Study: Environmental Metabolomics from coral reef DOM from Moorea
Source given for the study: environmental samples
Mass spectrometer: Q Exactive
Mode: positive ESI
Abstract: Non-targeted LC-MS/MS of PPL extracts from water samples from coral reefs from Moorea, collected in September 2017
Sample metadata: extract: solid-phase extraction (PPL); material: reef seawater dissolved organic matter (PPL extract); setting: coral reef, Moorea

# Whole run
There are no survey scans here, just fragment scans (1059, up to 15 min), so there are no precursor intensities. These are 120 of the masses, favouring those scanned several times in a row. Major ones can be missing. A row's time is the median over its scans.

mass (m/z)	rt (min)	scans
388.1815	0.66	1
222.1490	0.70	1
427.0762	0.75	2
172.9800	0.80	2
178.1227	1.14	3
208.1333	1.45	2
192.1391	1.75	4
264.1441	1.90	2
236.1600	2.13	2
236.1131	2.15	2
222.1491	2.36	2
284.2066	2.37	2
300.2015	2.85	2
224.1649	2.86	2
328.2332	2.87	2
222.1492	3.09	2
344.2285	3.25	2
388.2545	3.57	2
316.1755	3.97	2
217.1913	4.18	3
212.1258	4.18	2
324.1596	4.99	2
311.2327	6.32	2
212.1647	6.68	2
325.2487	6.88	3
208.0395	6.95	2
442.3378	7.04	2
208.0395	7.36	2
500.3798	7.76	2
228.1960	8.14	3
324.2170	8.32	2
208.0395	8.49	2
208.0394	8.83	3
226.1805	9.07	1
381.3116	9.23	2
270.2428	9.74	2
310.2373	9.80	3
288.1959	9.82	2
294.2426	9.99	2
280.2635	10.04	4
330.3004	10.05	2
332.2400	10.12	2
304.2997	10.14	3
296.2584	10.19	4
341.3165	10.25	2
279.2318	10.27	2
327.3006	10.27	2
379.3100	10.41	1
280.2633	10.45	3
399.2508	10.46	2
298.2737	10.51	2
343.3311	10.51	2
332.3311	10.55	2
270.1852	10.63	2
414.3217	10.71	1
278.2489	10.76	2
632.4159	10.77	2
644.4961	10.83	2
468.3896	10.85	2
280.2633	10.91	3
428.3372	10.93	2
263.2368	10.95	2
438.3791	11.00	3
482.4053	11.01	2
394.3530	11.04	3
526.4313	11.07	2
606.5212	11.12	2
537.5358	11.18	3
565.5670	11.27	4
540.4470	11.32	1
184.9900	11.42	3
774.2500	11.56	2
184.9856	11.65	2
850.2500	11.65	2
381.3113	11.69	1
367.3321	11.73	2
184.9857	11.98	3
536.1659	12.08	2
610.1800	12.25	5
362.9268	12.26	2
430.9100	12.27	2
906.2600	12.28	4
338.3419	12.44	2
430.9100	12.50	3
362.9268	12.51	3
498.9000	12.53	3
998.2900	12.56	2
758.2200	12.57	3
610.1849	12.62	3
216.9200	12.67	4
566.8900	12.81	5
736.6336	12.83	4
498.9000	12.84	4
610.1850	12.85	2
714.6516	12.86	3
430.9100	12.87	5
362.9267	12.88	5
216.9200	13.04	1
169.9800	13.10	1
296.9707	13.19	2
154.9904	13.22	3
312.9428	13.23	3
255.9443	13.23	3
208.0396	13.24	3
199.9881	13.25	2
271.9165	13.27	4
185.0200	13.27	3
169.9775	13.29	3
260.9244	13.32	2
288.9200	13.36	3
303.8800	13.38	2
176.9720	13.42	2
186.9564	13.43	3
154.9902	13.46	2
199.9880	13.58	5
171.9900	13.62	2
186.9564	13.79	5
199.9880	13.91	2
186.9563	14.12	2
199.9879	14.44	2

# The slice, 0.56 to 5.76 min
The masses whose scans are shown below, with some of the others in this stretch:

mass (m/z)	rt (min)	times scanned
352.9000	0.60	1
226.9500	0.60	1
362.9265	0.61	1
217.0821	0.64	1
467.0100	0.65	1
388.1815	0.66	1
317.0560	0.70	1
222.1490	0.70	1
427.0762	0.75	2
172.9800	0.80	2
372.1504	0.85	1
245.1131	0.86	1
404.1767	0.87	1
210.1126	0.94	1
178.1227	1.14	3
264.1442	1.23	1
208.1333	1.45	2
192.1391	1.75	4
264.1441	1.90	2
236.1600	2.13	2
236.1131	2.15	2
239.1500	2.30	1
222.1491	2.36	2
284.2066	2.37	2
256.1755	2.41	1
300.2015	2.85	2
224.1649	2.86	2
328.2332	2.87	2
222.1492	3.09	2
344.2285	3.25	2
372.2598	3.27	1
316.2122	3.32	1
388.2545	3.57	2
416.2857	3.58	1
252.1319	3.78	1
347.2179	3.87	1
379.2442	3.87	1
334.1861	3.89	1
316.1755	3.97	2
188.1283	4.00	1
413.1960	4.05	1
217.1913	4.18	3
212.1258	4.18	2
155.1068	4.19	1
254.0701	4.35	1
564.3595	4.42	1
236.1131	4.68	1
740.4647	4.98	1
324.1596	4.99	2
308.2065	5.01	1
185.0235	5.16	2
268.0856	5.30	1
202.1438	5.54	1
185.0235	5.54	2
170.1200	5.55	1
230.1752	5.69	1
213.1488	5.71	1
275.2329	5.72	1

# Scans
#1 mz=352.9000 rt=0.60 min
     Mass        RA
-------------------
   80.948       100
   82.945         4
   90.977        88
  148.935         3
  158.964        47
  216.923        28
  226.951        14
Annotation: Reads as inorganic or metal-containing ion. (p = 0.80)

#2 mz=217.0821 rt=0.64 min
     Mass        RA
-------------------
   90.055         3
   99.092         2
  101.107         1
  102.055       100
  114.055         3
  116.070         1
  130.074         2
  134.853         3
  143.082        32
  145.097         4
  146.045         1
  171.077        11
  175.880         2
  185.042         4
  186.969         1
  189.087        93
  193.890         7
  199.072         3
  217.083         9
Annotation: Ion C8H13N2O5+, likely [M+H]+ of C8H12N2O5; structure open. (p = 0.86). Class: Carboxylic acids and derivatives.
Peaks: 102.055 C4H8NO2+; 143.082 C6H11N2O2+ loss of C2H2O3; 145.097 C6H13N2O2+ loss of C2O3; 171.077 C7H11N2O3+ loss of CH2O2; 189.087 C7H13N2O4+ loss of CO; 217.083 C8H13N2O5+ precursor
Structure candidates, most likely first: 2-[4-(carboxymethyl)-3-oxopiperazin-1-yl]acetic acid, O=C(O)CN1CCN(CC(=O)O)C(=O)C1 as [M+H]+: 22%; Ethylenediaminetriacetic acid, O=C(O)CNCCN(CC(=O)O)CC(=O)O as [M+H-H2O]+: 11%; not listed: 67%

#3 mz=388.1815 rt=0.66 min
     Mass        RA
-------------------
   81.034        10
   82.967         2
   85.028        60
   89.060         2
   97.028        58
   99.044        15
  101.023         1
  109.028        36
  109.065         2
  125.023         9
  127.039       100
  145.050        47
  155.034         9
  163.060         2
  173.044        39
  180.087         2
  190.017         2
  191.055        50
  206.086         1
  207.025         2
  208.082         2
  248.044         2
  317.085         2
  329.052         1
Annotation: Ion C14H30NO11+, likely [M+NH4]+ of C14H26O11; structure open. (p = 0.97).
Peaks: 81.034 C5H5O+; 85.028 C4H5O2+; 97.028 C5H5O2+; 99.044 C5H7O2+; 109.028 C6H5O2+; 125.023 C6H5O3+; 127.039 C6H7O3+; 145.050 C6H9O4+; 155.034 C7H7O4+; 173.044 C7H9O5+; 191.055 C7H11O6+

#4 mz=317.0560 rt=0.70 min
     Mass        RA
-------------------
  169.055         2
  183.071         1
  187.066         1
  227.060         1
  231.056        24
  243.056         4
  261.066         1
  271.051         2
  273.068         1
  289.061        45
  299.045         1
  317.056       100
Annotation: Mass differences fit CO to 289.061, C3H2O3 to 231.056. Tentative formulas, best first: C10H13N4O6S+ 0.13. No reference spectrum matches.

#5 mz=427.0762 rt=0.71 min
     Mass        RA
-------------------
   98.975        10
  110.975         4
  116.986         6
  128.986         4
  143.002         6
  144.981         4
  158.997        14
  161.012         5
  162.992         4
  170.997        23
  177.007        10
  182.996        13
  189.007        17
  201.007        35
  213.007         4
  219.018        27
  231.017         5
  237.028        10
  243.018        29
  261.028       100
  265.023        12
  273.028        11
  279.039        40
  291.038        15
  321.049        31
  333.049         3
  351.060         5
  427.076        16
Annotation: Mass differences fit C6H10O5 to 265.023. Tentative formulas, best first: C16H21NaO10P+ 0.19; C11H25O13P2+ 0.16; C12H19N4O11S+ 0.09. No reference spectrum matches.

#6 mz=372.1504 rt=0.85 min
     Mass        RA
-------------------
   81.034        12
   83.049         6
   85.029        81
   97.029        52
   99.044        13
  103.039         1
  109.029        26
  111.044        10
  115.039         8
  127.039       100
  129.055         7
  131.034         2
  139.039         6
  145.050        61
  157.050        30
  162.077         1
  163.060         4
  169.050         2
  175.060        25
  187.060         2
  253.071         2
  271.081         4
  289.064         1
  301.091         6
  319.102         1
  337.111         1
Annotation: Ion C13H26NO11+, likely [M+NH4]+ of C13H22O11; structure open. (p = 0.96).
Peaks: 81.034 C5H5O+; 83.049 C5H7O+; 85.029 C4H5O2+; 97.029 C5H5O2+; 99.044 C5H7O2+; 109.029 C6H5O2+; 111.044 C6H7O2+; 115.039 C5H7O3+; 127.039 C6H7O3+; 129.055 C6H9O3+; 139.039 C7H7O3+; 145.050 C6H9O4+; 157.050 C7H9O4+; 175.060 C7H11O5+; 271.081 C12H15O7+; 301.091 C13H17O8+

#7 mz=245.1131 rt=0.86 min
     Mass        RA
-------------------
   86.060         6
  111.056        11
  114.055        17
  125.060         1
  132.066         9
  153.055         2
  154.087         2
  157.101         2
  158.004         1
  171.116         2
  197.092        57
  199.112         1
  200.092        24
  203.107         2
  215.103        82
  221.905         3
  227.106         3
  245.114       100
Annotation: Best ion formula, uncertain: C10H17N2O5+. (p = 0.78).
Peaks: 86.060 C4H8NO+; 111.056 C5H7N2O+; 114.055 C5H8NO2+; 132.066 C5H10NO3+; 197.092 C9H13N2O3+ loss of CH4O2; 200.092 C9H14NO4+ loss of CH3NO; 215.103 C9H15N2O4+ loss of CH2O; 245.114 C10H17N2O5+ precursor

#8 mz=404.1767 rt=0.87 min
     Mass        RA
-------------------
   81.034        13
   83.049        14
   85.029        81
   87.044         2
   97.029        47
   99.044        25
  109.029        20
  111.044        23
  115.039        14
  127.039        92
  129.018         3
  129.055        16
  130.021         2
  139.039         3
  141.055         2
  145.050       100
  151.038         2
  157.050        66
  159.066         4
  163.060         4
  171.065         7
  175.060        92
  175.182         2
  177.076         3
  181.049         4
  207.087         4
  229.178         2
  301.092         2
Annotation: Best ion formula, uncertain: C14H30NO12+. (p = 0.59).
Peaks: 81.034 C5H5O+; 83.049 C5H7O+; 85.029 C4H5O2+; 97.029 C5H5O2+; 99.044 C5H7O2+; 109.029 C6H5O2+; 111.044 C6H7O2+; 115.039 C5H7O3+; 127.039 C6H7O3+; 129.055 C6H9O3+; 145.050 C6H9O4+; 157.050 C7H9O4+; 163.060 C6H11O5+; 171.065 C8H11O4+; 175.060 C7H11O5+

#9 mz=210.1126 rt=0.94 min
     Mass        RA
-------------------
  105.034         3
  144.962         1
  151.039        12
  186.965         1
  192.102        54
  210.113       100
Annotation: The ion is C11H16NO3+. (p = 1.00).
Peaks: 105.034 C7H5O+; 151.039 C8H7O3+ loss of C3H9N; 192.102 C11H14NO2+ loss of H2O; 210.113 C11H16NO3+ precursor

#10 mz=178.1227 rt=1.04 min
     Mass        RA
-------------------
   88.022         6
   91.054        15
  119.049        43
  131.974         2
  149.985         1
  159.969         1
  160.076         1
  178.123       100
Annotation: The ion is C11H16NO+. (p = 1.00).
Peaks: 91.054 C7H7+ loss of C4H9NO; 119.049 C8H7O+ loss of C3H9N; 178.123 C11H16NO+ precursor
Structure candidates for C11H16NO [M]+, most likely first: [(E)-2-(4-hydroxyphenyl)ethenyl]-trimethylazanium, C[N+](C)(C)C=Cc1ccc(O)cc1: 12%; trimethyl(phenacyl)azanium, C[N+](C)(C)CC(=O)c1ccccc1: 10%; trimethyl-(4-methylbenzoyl)azanium, Cc1ccc(C(=O)[N+](C)(C)C)cc1: 6%; (2-formylphenyl)methyl-trimethylazanium, C[N+](C)(C)Cc1ccccc1C=O: 5%; not listed: 67%

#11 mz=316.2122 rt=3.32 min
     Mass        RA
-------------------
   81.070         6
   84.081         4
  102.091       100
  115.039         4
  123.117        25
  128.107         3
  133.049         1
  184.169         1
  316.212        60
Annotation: Ion C16H30NO5+, likely [M+H]+ of C16H29NO5; structure open. (p = 0.91). Class: Fatty Acyls.
Peaks: 81.070 C6H9+; 102.091 C5H12NO+; 115.039 C5H7O3+; 123.117 C9H15+; 316.212 C16H30NO5+ precursor
Structure candidates for C16H29NO5 [M+H]+, most likely first: COC(=O)CCC(=O)OCCN1C(C)(C)CC(O)CC1(C)C: 11%; CC1(C)CC(OC(=O)CCCC(=O)O)CC(C)(C)N1CCO (in silico): 3%; COC(=O)CCC(=O)OC1CC(C)(C)N(CCO)C(C)(C)C1 (in silico): 3%; not listed: 83%

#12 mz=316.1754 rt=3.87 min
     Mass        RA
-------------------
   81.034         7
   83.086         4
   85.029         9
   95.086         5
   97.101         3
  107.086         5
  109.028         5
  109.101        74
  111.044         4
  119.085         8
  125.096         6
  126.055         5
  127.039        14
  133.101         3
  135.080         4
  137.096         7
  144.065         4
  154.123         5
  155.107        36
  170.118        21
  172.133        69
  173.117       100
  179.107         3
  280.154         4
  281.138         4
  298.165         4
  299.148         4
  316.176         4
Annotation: The ion is C15H26NO6+. (p = 0.98).
Peaks: 81.034 C5H5O+; 85.029 C4H5O2+; 95.086 C7H11+; 107.086 C8H11+; 109.028 C6H5O2+; 109.101 C8H13+; 119.085 C9H11+; 125.096 C8H13O+; 126.055 C6H8NO2+; 127.039 C6H7O3+; 135.080 C9H11O+; 137.096 C9H13O+; 154.123 C9H16NO+; 155.107 C9H15O2+; 170.118 C9H16NO2+; 172.133 C9H18NO2+; 173.117 C9H17O3+; 280.154 C15H22NO4+ loss of 2 H2O; 281.138 C15H21O5+ loss of H2O + NH3; 298.165 C15H24NO5+ loss of H2O; 316.176 C15H26NO6+ precursor

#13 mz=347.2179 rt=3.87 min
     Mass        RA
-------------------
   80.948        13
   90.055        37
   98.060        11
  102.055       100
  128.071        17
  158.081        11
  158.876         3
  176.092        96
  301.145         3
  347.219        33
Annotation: Best ion formula, uncertain: C16H31N2O6+. (p = 0.62).
Peaks: 90.055 C3H8NO2+; 98.060 C5H8NO+; 102.055 C4H8NO2+; 128.071 C6H10NO2+; 158.081 C7H12NO3+; 176.092 C7H14NO4+; 347.219 C16H31N2O6+ precursor

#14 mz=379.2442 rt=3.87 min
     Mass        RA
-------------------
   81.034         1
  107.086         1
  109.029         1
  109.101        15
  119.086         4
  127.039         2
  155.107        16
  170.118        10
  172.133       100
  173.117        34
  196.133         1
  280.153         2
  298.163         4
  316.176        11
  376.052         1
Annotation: Best ion formula, uncertain: C17H35N2O7+. Another ion of the same compound would help confirm this. (p = 0.60).
Peaks: 109.101 C8H13+; 155.107 C9H15O2+; 170.118 C9H16NO2+; 172.133 C9H18NO2+; 173.117 C9H17O3+; 316.176 C15H26NO6+

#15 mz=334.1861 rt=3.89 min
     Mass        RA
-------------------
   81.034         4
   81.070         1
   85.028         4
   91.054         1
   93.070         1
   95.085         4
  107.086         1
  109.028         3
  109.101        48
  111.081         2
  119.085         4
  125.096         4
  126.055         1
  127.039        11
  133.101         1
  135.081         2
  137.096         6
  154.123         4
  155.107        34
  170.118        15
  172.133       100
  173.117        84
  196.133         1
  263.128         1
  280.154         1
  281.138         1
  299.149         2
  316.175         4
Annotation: Ion C15H28NO7+, likely [M+H]+ of C15H27NO7; structure open. (p = 0.84).
Peaks: 81.034 C5H5O+; 85.028 C4H5O2+; 95.085 C7H11+; 109.101 C8H13+; 127.039 C6H7O3+; 137.096 C9H13O+; 154.123 C9H16NO+; 155.107 C9H15O2+; 170.118 C9H16NO2+; 172.133 C9H18NO2+; 173.117 C9H17O3+; 316.175 C15H26NO6+ loss of H2O
Structure candidates for C15H27NO7 [M+H]+, most likely first: CC(=O)CCCCCCC(=O)NC1OC(CO)C(O)C(O)C1O (in silico): 19%; not listed: 81%

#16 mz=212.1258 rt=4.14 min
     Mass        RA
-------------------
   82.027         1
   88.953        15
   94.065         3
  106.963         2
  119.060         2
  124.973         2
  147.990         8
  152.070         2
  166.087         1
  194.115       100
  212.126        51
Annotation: Best ion formula, uncertain: C9H19NNaO3+. (p = 0.57).
Peaks: 194.115 C9H17NNaO2+ loss of H2O; 212.126 C9H19NNaO3+ precursor
Structure candidates for C9H19NO3 [M+Na]+, most likely first: CCC(C)C(C)NC(CO)C(=O)O: 7%; 2-(hexylamino)-3-hydroxypropanoic acid, CCCCCCNC(CO)C(=O)O: 6%; CCCC(C)NC(C(=O)O)C(C)O: 5%; not listed: 82%

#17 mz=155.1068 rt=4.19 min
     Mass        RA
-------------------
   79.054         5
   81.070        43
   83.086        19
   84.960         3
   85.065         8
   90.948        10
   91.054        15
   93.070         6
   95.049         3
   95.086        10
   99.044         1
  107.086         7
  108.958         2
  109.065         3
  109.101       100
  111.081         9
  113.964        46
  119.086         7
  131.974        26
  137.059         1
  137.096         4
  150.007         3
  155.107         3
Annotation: Ion C9H15O2+, likely [M+H]+ of C9H14O2; structure open. (p = 0.91).
Peaks: 79.054 C6H7+ loss of C3H8O2; 81.070 C6H9+ loss of C3H6O2; 83.086 C6H11+ loss of C3H4O2; 85.065 C5H9O+ loss of C4H6O; 91.054 C7H7+; 93.070 C7H9+ loss of C2H6O2; 95.086 C7H11+ loss of C2H4O2; 107.086 C8H11+ loss of CH4O2; 109.101 C8H13+ loss of CH2O2; 111.081 C7H11O+ loss of C2H4O; 119.086 C9H11+ loss of 2 H2O; 137.096 C9H13O+ loss of H2O; 155.107 C9H15O2+ precursor
Structure candidates for C9H14O2 [M+H]+, most likely first: 3-ethyl-2-ethylidenepentanedial, CC=C(C=O)C(CC)CC=O: 6%; 5,5-dimethyl-3-methylideneoxepan-2-one, C=C1CC(C)(C)CCOC1=O: 3%; 3-methylidene-4-propan-2-yloxan-2-one, C=C1C(=O)OCCC1C(C)C: 3%; not listed: 88%

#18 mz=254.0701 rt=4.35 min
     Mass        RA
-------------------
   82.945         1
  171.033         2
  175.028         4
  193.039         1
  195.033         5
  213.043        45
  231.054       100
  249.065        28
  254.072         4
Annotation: Reads as metal adduct ion. (p = 0.73)

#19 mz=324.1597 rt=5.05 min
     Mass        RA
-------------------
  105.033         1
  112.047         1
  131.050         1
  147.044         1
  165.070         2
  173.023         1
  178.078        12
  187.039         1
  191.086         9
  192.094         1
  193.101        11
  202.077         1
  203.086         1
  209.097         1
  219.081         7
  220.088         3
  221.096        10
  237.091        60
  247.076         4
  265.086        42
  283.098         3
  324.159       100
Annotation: The ion is C20H22NO3+. (p = 1.00).
Peaks: 178.078 C14H10+•; 191.086 C15H11+; 193.101 C15H13+; 219.081 C16H11O+; 221.096 C16H13O+; 237.091 C16H13O2+ loss of C4H9NO; 247.076 C17H11O2+; 265.086 C17H13O3+ loss of C3H9N; 324.159 C20H22NO3+ precursor

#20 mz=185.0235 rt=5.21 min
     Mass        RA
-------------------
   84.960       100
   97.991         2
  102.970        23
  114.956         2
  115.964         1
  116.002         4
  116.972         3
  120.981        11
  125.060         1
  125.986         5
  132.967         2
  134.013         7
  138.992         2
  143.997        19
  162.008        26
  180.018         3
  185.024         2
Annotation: Reads as calcium adduct ion (CaC5H9N2O3+). (p = 0.93)

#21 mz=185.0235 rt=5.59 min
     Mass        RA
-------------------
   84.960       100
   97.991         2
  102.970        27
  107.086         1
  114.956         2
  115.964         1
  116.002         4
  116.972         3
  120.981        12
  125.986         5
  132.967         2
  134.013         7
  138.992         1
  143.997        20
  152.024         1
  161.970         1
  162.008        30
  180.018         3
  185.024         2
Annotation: Reads as calcium adduct ion (CaC5H9N2O3+). (p = 0.93)

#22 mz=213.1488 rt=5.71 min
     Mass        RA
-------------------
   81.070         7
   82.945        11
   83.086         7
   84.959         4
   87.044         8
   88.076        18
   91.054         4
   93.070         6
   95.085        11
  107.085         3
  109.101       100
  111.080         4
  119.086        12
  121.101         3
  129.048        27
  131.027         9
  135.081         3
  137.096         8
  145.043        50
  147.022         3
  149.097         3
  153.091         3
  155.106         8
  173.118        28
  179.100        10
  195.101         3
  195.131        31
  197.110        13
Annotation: By mass alone: 173.118 C9H17O3+, 137.096 C9H13O+, 109.101 C8H13+, 95.085 C7H11+, 93.070 C7H9+, 87.044 C4H7O2+, 83.086 C6H11+, 81.070 C6H9+. No confident formula. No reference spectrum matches.

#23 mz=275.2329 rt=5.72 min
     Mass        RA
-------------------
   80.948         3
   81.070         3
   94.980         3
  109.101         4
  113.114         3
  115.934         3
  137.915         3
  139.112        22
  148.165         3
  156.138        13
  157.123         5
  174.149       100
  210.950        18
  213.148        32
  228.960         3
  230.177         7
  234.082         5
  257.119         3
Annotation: By mass alone: 174.149 C9H20NO2+, 156.138 C9H18NO+. Tentative formulas, best first: C14H31N2O3+ 0.34. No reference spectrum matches.

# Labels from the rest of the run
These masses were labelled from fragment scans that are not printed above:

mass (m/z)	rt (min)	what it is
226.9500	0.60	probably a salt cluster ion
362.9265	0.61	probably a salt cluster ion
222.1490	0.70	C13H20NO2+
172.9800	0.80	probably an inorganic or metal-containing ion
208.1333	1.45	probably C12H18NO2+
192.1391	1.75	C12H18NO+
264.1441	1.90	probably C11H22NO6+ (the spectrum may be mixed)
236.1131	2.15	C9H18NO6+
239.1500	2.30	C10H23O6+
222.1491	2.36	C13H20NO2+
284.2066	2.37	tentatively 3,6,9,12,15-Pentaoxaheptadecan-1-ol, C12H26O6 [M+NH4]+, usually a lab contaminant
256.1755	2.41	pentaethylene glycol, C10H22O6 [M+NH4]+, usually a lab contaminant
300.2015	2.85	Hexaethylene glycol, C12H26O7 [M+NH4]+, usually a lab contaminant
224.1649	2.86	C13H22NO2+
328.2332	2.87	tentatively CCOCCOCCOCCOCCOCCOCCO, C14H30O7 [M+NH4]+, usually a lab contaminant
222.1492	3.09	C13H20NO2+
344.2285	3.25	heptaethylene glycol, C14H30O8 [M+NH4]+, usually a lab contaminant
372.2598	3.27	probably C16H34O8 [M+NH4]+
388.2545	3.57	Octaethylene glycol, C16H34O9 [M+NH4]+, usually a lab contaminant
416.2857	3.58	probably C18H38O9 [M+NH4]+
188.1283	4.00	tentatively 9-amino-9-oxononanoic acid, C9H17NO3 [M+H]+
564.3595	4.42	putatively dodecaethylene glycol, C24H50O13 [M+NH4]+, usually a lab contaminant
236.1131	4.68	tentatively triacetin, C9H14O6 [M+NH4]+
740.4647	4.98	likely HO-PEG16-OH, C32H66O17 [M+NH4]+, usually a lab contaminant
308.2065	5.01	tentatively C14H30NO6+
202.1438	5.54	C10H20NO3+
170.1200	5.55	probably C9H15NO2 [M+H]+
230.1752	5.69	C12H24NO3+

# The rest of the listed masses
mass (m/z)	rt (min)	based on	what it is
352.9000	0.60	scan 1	probably an inorganic or metal-containing ion
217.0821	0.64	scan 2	probably C8H12N2O5 [M+H]+
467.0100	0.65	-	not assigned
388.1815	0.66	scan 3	probably C14H26O11 [M+NH4]+
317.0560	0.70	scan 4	not assigned
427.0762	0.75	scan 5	not assigned
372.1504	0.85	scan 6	probably C13H22O11 [M+NH4]+
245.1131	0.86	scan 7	tentatively C10H17N2O5+
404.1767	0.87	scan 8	tentatively C14H30NO12+
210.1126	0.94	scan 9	C11H16NO3+
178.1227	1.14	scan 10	C11H16NO+
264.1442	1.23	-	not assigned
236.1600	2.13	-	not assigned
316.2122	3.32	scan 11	probably C16H29NO5 [M+H]+
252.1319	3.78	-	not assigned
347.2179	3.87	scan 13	tentatively C16H31N2O6+
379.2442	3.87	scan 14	tentatively C17H35N2O7+
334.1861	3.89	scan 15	probably C15H27NO7 [M+H]+
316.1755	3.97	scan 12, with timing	probably [M+H-H2O]+ of the molecule that gives 334.1861 (C15H27NO7)
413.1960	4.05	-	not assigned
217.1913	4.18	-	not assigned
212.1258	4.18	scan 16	tentatively C9H19NNaO3+
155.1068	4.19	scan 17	probably C9H14O2 [M+H]+
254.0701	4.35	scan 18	probably a metal adduct ion
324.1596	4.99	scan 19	C20H22NO3+
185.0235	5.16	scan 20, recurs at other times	probably a calcium adduct ion (perhaps background, or a peak's tail)
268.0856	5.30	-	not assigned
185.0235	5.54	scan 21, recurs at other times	probably a calcium adduct ion (perhaps background, or a peak's tail)
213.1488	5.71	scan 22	not assigned
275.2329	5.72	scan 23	not assigned

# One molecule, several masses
- At 3.89 min, 2 masses probably come from one molecule, C15H27NO7: 334.1861 [M+H]+ and 316.1755 [M+H-H2O]+.